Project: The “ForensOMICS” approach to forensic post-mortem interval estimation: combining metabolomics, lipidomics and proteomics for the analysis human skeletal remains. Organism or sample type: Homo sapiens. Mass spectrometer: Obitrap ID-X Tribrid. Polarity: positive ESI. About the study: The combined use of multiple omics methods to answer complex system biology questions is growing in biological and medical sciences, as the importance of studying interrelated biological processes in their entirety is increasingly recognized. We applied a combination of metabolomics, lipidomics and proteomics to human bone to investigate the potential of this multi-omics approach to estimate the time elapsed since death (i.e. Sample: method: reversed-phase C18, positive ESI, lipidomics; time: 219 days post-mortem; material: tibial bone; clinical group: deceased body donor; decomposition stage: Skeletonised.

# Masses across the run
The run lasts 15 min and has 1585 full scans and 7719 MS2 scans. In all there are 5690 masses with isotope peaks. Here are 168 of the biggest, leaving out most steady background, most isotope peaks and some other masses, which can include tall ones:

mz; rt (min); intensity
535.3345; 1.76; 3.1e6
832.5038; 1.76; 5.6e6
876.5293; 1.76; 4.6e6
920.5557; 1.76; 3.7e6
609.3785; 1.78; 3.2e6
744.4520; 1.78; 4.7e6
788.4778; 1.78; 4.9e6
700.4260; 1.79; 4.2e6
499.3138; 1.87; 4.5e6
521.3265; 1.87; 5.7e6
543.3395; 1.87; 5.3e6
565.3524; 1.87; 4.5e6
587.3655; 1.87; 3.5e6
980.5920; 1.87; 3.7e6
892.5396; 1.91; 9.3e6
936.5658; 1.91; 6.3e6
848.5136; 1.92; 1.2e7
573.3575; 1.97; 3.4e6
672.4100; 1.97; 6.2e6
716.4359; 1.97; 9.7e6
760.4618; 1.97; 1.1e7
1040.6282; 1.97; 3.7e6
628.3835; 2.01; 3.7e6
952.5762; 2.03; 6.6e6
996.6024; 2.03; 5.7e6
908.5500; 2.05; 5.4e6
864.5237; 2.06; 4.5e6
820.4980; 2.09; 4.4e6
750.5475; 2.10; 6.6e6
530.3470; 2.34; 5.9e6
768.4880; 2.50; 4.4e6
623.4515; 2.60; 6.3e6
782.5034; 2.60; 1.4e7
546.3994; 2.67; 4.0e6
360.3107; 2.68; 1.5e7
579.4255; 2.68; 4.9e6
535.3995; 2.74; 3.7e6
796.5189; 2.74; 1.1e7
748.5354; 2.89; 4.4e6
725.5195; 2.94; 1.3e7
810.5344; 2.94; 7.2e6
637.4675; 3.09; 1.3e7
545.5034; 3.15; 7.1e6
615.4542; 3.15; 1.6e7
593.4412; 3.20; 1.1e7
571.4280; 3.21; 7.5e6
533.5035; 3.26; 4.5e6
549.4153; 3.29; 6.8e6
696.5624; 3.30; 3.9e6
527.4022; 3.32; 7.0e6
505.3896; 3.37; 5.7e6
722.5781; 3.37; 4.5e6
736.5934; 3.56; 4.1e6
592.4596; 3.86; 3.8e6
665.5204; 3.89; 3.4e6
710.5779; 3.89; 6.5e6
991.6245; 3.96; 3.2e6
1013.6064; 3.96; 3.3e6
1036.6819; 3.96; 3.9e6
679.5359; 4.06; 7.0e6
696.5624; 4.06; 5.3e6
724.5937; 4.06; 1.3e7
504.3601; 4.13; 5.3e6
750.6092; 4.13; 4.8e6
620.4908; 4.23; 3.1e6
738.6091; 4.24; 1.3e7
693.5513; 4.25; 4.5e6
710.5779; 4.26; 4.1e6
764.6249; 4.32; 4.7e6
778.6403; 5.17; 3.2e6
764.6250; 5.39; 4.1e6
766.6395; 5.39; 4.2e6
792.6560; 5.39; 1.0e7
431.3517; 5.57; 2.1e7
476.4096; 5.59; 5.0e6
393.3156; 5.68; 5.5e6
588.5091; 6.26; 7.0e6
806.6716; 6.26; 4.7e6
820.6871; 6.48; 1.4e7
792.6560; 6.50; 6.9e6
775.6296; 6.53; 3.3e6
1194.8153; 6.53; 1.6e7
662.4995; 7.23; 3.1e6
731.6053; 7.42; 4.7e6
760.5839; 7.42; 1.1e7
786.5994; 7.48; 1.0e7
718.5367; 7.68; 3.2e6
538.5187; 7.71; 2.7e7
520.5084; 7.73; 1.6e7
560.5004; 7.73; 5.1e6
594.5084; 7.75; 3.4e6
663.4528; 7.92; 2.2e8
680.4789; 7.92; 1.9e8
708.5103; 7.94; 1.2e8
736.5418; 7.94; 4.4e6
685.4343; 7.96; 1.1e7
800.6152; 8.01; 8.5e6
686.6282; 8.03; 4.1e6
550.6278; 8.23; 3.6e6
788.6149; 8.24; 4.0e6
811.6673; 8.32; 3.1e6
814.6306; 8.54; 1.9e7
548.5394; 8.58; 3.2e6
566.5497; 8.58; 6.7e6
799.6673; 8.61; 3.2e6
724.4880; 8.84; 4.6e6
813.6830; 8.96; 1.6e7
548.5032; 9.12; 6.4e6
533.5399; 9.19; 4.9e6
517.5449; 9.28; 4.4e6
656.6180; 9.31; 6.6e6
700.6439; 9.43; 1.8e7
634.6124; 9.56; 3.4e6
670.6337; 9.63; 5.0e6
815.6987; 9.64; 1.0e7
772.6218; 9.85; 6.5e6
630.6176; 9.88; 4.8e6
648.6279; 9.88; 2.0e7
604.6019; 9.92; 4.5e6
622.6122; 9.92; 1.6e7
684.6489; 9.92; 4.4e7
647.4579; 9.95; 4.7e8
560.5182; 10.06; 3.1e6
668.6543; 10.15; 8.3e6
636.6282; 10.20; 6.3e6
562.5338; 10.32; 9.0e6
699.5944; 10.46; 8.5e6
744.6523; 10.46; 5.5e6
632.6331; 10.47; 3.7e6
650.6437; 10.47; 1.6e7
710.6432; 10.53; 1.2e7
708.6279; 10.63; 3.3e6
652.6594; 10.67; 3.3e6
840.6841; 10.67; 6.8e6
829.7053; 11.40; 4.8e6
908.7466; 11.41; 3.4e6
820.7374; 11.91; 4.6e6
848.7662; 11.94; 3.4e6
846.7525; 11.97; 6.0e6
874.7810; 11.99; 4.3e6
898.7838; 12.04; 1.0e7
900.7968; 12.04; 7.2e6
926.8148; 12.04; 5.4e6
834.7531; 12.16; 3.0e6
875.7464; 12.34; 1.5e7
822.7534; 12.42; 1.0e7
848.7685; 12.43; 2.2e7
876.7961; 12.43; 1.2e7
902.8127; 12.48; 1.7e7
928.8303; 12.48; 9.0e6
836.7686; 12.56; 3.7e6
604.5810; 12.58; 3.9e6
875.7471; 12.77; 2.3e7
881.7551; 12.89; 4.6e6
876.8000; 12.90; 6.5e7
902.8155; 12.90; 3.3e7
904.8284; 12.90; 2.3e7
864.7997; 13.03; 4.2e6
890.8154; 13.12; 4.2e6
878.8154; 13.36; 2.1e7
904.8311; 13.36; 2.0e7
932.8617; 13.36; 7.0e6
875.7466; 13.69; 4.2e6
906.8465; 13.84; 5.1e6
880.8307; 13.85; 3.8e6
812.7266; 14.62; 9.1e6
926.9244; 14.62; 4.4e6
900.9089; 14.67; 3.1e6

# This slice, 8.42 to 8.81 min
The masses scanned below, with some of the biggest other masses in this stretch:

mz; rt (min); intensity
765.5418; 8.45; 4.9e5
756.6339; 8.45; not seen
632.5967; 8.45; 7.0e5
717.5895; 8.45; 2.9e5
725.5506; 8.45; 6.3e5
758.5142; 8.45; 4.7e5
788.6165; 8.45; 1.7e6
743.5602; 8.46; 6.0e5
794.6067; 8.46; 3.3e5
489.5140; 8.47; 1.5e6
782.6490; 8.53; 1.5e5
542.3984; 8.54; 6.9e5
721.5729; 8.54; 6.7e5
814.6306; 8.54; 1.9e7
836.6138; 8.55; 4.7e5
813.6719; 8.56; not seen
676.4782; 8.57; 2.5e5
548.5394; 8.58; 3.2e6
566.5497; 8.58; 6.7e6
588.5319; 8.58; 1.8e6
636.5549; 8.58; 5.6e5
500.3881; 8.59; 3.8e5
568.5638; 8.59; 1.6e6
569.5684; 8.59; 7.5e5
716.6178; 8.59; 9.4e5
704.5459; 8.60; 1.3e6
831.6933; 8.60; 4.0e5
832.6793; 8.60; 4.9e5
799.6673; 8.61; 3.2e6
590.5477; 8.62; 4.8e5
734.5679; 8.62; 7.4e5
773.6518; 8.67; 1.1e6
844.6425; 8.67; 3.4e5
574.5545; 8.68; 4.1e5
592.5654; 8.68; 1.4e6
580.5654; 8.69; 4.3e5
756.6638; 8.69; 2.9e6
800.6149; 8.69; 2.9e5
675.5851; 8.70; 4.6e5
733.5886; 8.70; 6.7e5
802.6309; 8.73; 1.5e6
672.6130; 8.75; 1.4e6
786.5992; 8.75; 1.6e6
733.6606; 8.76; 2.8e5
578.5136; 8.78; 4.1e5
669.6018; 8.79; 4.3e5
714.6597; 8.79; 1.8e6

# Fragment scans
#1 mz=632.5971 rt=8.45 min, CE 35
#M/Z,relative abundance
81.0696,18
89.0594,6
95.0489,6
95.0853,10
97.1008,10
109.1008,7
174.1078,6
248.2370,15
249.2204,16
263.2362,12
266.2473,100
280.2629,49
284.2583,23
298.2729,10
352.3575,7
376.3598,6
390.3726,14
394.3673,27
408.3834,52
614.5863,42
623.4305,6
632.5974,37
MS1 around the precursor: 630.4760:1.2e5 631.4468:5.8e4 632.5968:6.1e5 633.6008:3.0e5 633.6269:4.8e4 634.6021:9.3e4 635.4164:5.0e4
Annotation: C41H78NO3+; most likely C41H79NO4 as [M+H-H2O]+. No structure assigned.
Peak assignments:
m/z 632.5974 C41H78NO3+ (precursor)
m/z 614.5863 C41H76NO2+
m/z 408.3834 C26H50NO2+
m/z 394.3673 C25H48NO2+
m/z 390.3726 C26H48NO+
m/z 352.3575 C23H46NO+
m/z 298.2729 C18H36NO2+
m/z 284.2583 C17H34NO2+
m/z 280.2629 C18H34NO+
m/z 266.2473 C17H32NO+
m/z 263.2362 C18H31O+
m/z 249.2204 C17H29O+
m/z 248.2370 C17H30N+
m/z 109.1008 C8H13+
m/z 97.1008 C7H13+
m/z 95.0853 C7H11+
m/z 95.0489 C6H7O+
m/z 81.0696 C6H9+

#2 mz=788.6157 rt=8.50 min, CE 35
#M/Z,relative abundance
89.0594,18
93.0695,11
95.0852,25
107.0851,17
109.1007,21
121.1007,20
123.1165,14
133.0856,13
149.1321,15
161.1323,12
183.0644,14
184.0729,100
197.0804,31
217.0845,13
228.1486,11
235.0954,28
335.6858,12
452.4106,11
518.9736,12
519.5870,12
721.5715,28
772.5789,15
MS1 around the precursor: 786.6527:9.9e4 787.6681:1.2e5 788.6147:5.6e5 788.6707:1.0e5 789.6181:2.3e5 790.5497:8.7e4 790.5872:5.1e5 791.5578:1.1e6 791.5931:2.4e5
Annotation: Lipid: PC 36:1 (C44H86NO8P, [M+H]+).
Peak assignments:
m/z 721.5715 C40H82O8P+
m/z 235.0954 C13H15O4+
m/z 217.0845 C13H13O3+
m/z 197.0804 C10H13O4+
m/z 184.0729 C5H15NO4P+
m/z 183.0644 C9H11O4+
m/z 161.1323 C12H17+
m/z 149.1321 C11H17+
m/z 123.1165 C9H15+
m/z 121.1007 C9H13+
m/z 109.1007 C8H13+
m/z 107.0851 C8H11+
m/z 95.0852 C7H11+
m/z 93.0695 C7H9+

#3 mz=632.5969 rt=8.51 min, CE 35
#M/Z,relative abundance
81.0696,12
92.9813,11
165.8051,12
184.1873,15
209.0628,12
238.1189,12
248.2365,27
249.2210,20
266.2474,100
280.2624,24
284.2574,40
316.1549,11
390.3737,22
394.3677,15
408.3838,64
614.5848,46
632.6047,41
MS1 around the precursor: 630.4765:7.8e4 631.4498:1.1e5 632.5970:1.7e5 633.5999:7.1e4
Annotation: C41H78NO3+; most likely C41H79NO4 as [M+H-H2O]+. No structure assigned.
Peak assignments:
m/z 614.5848 C41H76NO2+
m/z 408.3838 C26H50NO2+
m/z 394.3677 C25H48NO2+
m/z 284.2574 C17H34NO2+
m/z 280.2624 C18H34NO+
m/z 266.2474 C17H32NO+
m/z 249.2210 C17H29O+
m/z 248.2365 C17H30N+
m/z 81.0696 C6H9+

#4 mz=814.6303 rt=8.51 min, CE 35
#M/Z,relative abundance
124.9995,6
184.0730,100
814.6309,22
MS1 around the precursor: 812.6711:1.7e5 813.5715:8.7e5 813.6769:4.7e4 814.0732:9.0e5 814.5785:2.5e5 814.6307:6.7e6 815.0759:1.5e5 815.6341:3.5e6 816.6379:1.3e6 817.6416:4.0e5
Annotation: C46H89NO8P+; most likely C46H88NO8P as [M+H]+. No structure assigned.
Peak assignments:
m/z 814.6309 C46H89NO8P+ (precursor)
m/z 184.0730 C5H15NO4P+
m/z 124.9995 C2H6O4P+

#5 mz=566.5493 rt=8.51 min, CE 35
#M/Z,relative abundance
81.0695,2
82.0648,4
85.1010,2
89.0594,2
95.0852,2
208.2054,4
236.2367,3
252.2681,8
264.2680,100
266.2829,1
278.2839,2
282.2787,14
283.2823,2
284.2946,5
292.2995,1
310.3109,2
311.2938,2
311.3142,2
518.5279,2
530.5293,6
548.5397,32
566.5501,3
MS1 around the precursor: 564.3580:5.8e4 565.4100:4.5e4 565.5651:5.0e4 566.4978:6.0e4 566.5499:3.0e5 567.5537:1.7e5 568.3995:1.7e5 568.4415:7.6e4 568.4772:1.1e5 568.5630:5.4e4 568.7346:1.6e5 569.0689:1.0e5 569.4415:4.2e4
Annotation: Fragments are those of a ceramide. Mass fits Cer 18:1;O2/18:0, C36H71NO3, as [M+H]+.
Peak assignments:
m/z 566.5501 C36H72NO3+ (precursor)
m/z 548.5397 C36H70NO2+
m/z 530.5293 C36H68NO+
m/z 284.2946 C18H38NO+
m/z 282.2787 C18H36NO+
m/z 264.2680 C18H34N+
m/z 252.2681 C17H34N+

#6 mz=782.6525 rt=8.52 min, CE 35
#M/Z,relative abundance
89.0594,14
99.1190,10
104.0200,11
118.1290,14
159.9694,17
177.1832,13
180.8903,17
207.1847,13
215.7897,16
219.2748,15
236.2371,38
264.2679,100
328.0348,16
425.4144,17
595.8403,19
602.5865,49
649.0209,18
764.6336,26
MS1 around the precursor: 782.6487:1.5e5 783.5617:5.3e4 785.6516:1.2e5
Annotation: Fragments are those of a hexosylceramide. Mass fits HexCer 40:2;O2, C46H87NO8, as [M+H]+. Sum composition; the individual chains are not resolved.
Peak assignments:
m/z 602.5865 C40H76NO2+
m/z 425.4144 C31H53+
m/z 264.2679 C18H34N+
m/z 236.2371 C16H30N+

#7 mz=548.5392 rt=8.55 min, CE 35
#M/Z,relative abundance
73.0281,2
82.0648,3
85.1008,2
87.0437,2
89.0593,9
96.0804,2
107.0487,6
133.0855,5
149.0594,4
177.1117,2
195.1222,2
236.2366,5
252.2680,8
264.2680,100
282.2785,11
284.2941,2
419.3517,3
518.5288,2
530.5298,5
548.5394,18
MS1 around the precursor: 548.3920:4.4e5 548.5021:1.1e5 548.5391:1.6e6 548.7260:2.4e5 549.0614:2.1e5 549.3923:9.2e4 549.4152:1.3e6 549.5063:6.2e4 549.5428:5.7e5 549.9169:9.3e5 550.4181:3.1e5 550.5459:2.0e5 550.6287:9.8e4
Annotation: Elutes with scan 5, and together they fit one molecule, C36H71NO3, as [M+H]+ there and [M+H-H2O]+ here. That would make the ion C36H70NO2+.
Peak assignments:
m/z 548.5394 C36H70NO2+ (precursor)
m/z 530.5298 C36H68NO+
m/z 282.2785 C18H36NO+
m/z 264.2680 C18H34N+
m/z 252.2680 C17H34N+
m/z 236.2366 C16H30N+
m/z 107.0487 C7H7O+

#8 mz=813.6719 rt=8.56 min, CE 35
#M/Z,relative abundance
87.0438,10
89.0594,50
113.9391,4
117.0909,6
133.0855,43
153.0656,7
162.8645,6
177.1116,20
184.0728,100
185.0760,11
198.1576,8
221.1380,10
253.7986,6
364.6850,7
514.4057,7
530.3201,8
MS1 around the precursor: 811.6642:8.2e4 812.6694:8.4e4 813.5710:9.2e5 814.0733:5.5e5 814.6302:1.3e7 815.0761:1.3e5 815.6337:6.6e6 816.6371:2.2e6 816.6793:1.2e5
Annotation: Best ion formula, uncertain: C47H92N2O6P+. What was isolated is the M+2 isotope of that ion.

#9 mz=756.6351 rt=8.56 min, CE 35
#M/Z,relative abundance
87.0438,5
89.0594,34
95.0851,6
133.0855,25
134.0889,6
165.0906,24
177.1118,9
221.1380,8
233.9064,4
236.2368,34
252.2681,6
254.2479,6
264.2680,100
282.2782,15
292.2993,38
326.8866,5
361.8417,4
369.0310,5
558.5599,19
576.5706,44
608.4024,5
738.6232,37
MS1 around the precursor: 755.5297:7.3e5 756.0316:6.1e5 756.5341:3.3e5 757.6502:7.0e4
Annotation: hexosylceramide; HexCer 38:1;O2; C44H85NO8; [M+H]+.
Peak assignments:
m/z 738.6232 C44H84NO7+
m/z 576.5706 C38H74NO2+
m/z 558.5599 C38H72NO+
m/z 292.2993 C20H38N+
m/z 282.2782 C18H36NO+
m/z 264.2680 C18H34N+
m/z 254.2479 C16H32NO+
m/z 252.2681 C17H34N+
m/z 236.2368 C16H30N+
m/z 165.0906 C10H13O2+
m/z 95.0851 C7H11+
m/z 87.0438 C4H7O2+

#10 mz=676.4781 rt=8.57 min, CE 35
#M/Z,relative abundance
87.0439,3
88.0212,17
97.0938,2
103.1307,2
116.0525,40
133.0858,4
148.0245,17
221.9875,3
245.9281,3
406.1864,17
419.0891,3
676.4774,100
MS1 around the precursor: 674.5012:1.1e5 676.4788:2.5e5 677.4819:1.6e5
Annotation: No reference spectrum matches. Formula: undetermined. Low-mass fragments fit 87.0439 C4H7O2+.

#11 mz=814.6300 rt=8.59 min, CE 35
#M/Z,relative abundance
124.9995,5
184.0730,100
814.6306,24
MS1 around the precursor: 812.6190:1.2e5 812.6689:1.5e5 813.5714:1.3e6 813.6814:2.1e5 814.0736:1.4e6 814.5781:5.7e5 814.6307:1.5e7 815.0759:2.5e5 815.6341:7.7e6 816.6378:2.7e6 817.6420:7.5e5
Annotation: C46H89NO8P+; most likely C46H88NO8P as [M+H]+. No structure assigned.
Peak assignments:
m/z 814.6306 C46H89NO8P+ (precursor)
m/z 184.0730 C5H15NO4P+
m/z 124.9995 C2H6O4P+

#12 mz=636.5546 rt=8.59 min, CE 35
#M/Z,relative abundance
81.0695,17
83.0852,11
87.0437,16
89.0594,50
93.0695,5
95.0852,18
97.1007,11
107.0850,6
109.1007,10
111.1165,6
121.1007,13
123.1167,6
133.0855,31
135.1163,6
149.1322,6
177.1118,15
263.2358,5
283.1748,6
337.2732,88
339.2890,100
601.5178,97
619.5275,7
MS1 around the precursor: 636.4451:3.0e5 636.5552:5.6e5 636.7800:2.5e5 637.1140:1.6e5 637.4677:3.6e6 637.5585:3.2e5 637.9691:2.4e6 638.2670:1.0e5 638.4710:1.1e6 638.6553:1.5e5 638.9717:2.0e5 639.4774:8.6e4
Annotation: C39H74NO5+; most likely C39H70O5 as [M+NH4]+. No structure assigned.
Peak assignments:
m/z 619.5275 C39H71O5+
m/z 601.5178 C39H69O4+
m/z 339.2890 C21H39O3+
m/z 337.2732 C21H37O3+
m/z 263.2358 C18H31O+
m/z 149.1322 C11H17+
m/z 135.1163 C10H15+
m/z 123.1167 C9H15+
m/z 121.1007 C9H13+
m/z 111.1165 C8H15+
m/z 109.1007 C8H13+
m/z 107.0850 C8H11+
m/z 97.1007 C7H13+
m/z 95.0852 C7H11+
m/z 93.0695 C7H9+
m/z 87.0437 C4H7O2+
m/z 83.0852 C6H11+
m/z 81.0695 C6H9+

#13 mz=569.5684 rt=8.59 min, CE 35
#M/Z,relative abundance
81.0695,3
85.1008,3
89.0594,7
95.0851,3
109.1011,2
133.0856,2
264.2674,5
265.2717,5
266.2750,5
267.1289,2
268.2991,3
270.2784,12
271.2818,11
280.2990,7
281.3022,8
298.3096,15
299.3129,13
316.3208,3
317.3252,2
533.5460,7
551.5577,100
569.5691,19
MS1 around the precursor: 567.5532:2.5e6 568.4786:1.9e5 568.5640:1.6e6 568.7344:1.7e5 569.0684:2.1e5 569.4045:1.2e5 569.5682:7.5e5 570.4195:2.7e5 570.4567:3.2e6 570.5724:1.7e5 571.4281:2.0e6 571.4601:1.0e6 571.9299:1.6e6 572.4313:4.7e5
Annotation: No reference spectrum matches. Formula: undetermined. Mass differences fit H2O to 551.5577. Low-mass fragments fit 89.0594 C4H9O2+.

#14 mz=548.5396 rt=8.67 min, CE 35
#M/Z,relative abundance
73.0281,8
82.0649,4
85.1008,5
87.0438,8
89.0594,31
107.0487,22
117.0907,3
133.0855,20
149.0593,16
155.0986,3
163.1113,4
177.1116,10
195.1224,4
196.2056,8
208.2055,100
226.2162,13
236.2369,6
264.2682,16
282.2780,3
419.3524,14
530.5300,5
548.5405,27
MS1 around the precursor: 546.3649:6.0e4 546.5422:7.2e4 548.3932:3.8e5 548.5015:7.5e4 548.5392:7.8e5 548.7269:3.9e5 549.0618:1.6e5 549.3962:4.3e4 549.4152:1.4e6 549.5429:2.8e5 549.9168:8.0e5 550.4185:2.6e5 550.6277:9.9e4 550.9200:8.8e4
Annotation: Appears at about the same time as scan 5, and the two masses fit one molecule, C36H71NO3, as [M+H]+ there and [M+H-H2O]+ here. A weak lead: Cer 36:1;O2, C36H71NO3, [M+H-H2O]+. The spectrum may be mixed.
Peak assignments:
m/z 548.5405 C36H70NO2+ (precursor)
m/z 264.2682 C18H34N+
m/z 236.2369 C16H30N+
m/z 226.2162 C14H28NO+
m/z 208.2055 C14H26N+
m/z 196.2056 C13H26N+
m/z 163.1113 C11H15O+
m/z 107.0487 C7H7O+
m/z 87.0438 C4H7O2+
m/z 85.1008 C6H13+
m/z 73.0281 C3H5O2+

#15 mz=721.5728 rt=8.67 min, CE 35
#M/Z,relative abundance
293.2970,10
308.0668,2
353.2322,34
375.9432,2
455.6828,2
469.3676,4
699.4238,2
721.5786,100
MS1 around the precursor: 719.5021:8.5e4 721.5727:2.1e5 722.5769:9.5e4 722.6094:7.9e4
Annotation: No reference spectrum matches. Ranked ion formulas (unconfirmed): C45H78NaO5+ 0.18.

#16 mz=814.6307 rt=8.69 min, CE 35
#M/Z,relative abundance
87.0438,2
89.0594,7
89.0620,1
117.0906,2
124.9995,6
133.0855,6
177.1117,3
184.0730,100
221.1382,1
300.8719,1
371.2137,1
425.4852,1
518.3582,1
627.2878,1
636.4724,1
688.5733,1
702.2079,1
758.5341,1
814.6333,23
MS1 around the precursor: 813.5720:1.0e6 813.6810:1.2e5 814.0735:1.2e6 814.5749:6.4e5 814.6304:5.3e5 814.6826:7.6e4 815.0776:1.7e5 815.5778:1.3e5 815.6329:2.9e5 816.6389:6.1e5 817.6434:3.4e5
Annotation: C46H89NO8P+; most likely C46H88NO8P as [M+H]+. No structure assigned.
Peak assignments:
m/z 814.6333 C46H89NO8P+ (precursor)
m/z 184.0730 C5H15NO4P+
m/z 124.9995 C2H6O4P+

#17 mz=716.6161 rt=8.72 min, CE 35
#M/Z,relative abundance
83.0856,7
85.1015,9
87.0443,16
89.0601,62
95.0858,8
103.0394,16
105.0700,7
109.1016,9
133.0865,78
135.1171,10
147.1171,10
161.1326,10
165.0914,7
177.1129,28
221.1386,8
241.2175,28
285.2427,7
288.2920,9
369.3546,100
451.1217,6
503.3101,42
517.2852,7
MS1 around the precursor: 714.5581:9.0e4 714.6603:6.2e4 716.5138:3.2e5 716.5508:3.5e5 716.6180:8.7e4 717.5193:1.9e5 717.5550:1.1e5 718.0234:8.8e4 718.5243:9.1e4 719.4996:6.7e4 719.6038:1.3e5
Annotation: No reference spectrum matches. Formula: undetermined. Low-mass fragments fit 105.0700 C8H9+, 95.0858 C7H11+, 87.0443 C4H7O2+, 85.1015 C6H13+, 83.0856 C6H11+. The spectrum may be mixed.

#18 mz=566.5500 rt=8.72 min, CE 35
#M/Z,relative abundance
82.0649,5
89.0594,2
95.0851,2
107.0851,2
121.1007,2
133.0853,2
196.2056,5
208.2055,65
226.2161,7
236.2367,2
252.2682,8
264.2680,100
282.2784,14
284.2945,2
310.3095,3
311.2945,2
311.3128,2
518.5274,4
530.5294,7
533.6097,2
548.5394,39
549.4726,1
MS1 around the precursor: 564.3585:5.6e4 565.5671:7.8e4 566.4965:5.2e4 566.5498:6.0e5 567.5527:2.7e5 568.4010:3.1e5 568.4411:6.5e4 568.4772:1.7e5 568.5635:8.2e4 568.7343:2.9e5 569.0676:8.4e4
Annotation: ceramide; Cer 36:1;O2; C36H71NO3; [M+H]+.
Peak assignments:
m/z 548.5394 C36H70NO2+
m/z 530.5294 C36H68NO+
m/z 282.2784 C18H36NO+
m/z 264.2680 C18H34N+
m/z 252.2682 C17H34N+
m/z 226.2161 C14H28NO+
m/z 208.2055 C14H26N+
m/z 196.2056 C13H26N+
m/z 82.0649 C5H8N+

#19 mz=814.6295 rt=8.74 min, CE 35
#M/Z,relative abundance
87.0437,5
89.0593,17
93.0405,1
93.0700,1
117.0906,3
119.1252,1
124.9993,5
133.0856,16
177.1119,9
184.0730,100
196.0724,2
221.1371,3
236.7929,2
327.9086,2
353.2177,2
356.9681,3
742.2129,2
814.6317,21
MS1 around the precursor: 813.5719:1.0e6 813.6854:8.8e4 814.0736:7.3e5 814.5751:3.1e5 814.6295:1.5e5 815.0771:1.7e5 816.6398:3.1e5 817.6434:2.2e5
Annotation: C46H89NO8P+; most likely C46H88NO8P as [M+H]+. No structure assigned. The spectrum may be mixed.
Peak assignments:
m/z 814.6317 C46H89NO8P+ (precursor)
m/z 184.0730 C5H15NO4P+
m/z 124.9993 C2H6O4P+
m/z 87.0437 C4H7O2+

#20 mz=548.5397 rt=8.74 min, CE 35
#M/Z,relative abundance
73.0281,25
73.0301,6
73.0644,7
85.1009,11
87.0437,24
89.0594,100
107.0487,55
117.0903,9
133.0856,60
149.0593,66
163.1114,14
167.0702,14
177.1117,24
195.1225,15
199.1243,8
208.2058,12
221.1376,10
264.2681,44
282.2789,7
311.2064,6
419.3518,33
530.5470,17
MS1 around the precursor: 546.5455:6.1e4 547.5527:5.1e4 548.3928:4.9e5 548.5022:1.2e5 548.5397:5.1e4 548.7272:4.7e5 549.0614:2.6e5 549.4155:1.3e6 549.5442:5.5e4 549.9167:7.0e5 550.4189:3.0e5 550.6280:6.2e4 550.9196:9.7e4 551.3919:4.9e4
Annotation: This mass peaks at the same time as that of scan 5, and the two masses fit one molecule, C36H71NO3, as [M+H]+ there and [M+H-H2O]+ here. From this scan alone: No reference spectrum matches. Formula: undetermined. Low-mass fragments fit 167.0702 C9H11O3+, 163.1114 C11H15O+, 117.0903 C6H13O2+, 107.0487 C7H7O+, 89.0594 C4H9O2+, 87.0437 C4H7O2+, 85.1009 C6H13+, 73.0644 C4H9O+, 73.0281 C3H5O2+. Often a marker: 89.0594 (polyethylene glycol unit); isomers are possible. The spectrum may be mixed.

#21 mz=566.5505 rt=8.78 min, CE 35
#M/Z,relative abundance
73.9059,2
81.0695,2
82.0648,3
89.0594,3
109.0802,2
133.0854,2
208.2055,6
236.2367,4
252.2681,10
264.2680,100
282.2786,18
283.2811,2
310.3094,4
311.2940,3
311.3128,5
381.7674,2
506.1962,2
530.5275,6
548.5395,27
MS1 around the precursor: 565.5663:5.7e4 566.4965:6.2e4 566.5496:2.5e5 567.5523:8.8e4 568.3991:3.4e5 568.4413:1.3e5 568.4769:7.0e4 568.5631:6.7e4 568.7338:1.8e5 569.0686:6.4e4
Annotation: Cer 18:1;O2/18:0, C36H71NO3, [M+H]+; ceramide by its class-specific fragments.
Peak assignments:
m/z 548.5395 C36H70NO2+
m/z 530.5275 C36H68NO+
m/z 282.2786 C18H36NO+
m/z 264.2680 C18H34N+
m/z 252.2681 C17H34N+
m/z 208.2055 C14H26N+

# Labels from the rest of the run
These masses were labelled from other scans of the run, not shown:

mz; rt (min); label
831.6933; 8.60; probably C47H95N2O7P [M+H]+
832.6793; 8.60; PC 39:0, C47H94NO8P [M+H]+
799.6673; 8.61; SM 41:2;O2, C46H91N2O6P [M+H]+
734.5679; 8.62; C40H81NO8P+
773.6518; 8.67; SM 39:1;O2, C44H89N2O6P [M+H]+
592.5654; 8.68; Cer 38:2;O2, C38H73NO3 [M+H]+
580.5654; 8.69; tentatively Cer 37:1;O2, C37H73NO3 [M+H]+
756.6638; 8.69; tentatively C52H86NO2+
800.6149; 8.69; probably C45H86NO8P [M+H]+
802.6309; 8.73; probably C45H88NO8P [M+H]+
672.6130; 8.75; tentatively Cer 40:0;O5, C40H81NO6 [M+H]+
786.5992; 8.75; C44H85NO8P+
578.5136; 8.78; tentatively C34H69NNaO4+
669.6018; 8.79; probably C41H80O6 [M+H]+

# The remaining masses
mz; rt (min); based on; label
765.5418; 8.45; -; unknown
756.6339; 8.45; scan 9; HexCer 38:1;O2, C44H85NO8 [M+H]+ (not in the survey scan, so doubtful)
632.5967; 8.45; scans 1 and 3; probably C41H79NO4 [M+H-H2O]+
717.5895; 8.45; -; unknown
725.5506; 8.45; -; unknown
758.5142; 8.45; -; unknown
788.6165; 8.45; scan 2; PC 36:1, C44H86NO8P [M+H]+
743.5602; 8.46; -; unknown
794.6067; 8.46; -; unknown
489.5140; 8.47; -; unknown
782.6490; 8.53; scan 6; HexCer 40:2;O2, C46H87NO8 [M+H]+
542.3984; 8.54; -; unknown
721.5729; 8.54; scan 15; unknown
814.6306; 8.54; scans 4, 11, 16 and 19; probably C46H88NO8P [M+H]+
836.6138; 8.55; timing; probably [M+Na]+ of the molecule that gives 814.6306 (C46H88NO8P)
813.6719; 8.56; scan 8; perhaps an isotope peak of C47H92N2O6P+ (not in the survey scan, so doubtful)
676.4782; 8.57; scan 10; unknown
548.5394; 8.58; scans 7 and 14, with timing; probably [M+H-H2O]+ of the molecule that gives 566.5497 (Cer 18:1;O2/18:0)
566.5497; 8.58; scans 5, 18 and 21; Cer 18:1;O2/18:0, C36H71NO3 [M+H]+
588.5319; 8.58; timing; probably [M+Na]+ of the molecule that gives 566.5497 (Cer 18:1;O2/18:0)
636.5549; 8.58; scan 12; probably C39H70O5 [M+NH4]+
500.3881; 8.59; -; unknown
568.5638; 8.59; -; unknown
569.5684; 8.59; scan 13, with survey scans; probably an isotope peak of 568.5638
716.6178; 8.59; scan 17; unknown
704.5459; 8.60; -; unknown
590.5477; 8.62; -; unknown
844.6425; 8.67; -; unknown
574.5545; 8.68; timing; probably [M+H-H2O]+ of the molecule that gives 592.5654 (Cer 38:2;O2)
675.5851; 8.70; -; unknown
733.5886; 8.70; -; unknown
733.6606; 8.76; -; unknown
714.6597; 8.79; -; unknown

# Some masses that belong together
- At 8.54 min, 2 masses probably come from one molecule, C46H88NO8P: 814.6306 [M+H]+ and 836.6138 [M+Na]+.
- At 8.58 min, 3 masses probably come from one molecule, Cer 18:1;O2/18:0 (C36H71NO3): 566.5497 [M+H]+, 588.5319 [M+Na]+ and 548.5394 [M+H-H2O]+.
- At 8.68 min, 2 masses probably come from one molecule, Cer 38:2;O2 (C38H73NO3): 592.5654 [M+H]+ and 574.5545 [M+H-H2O]+.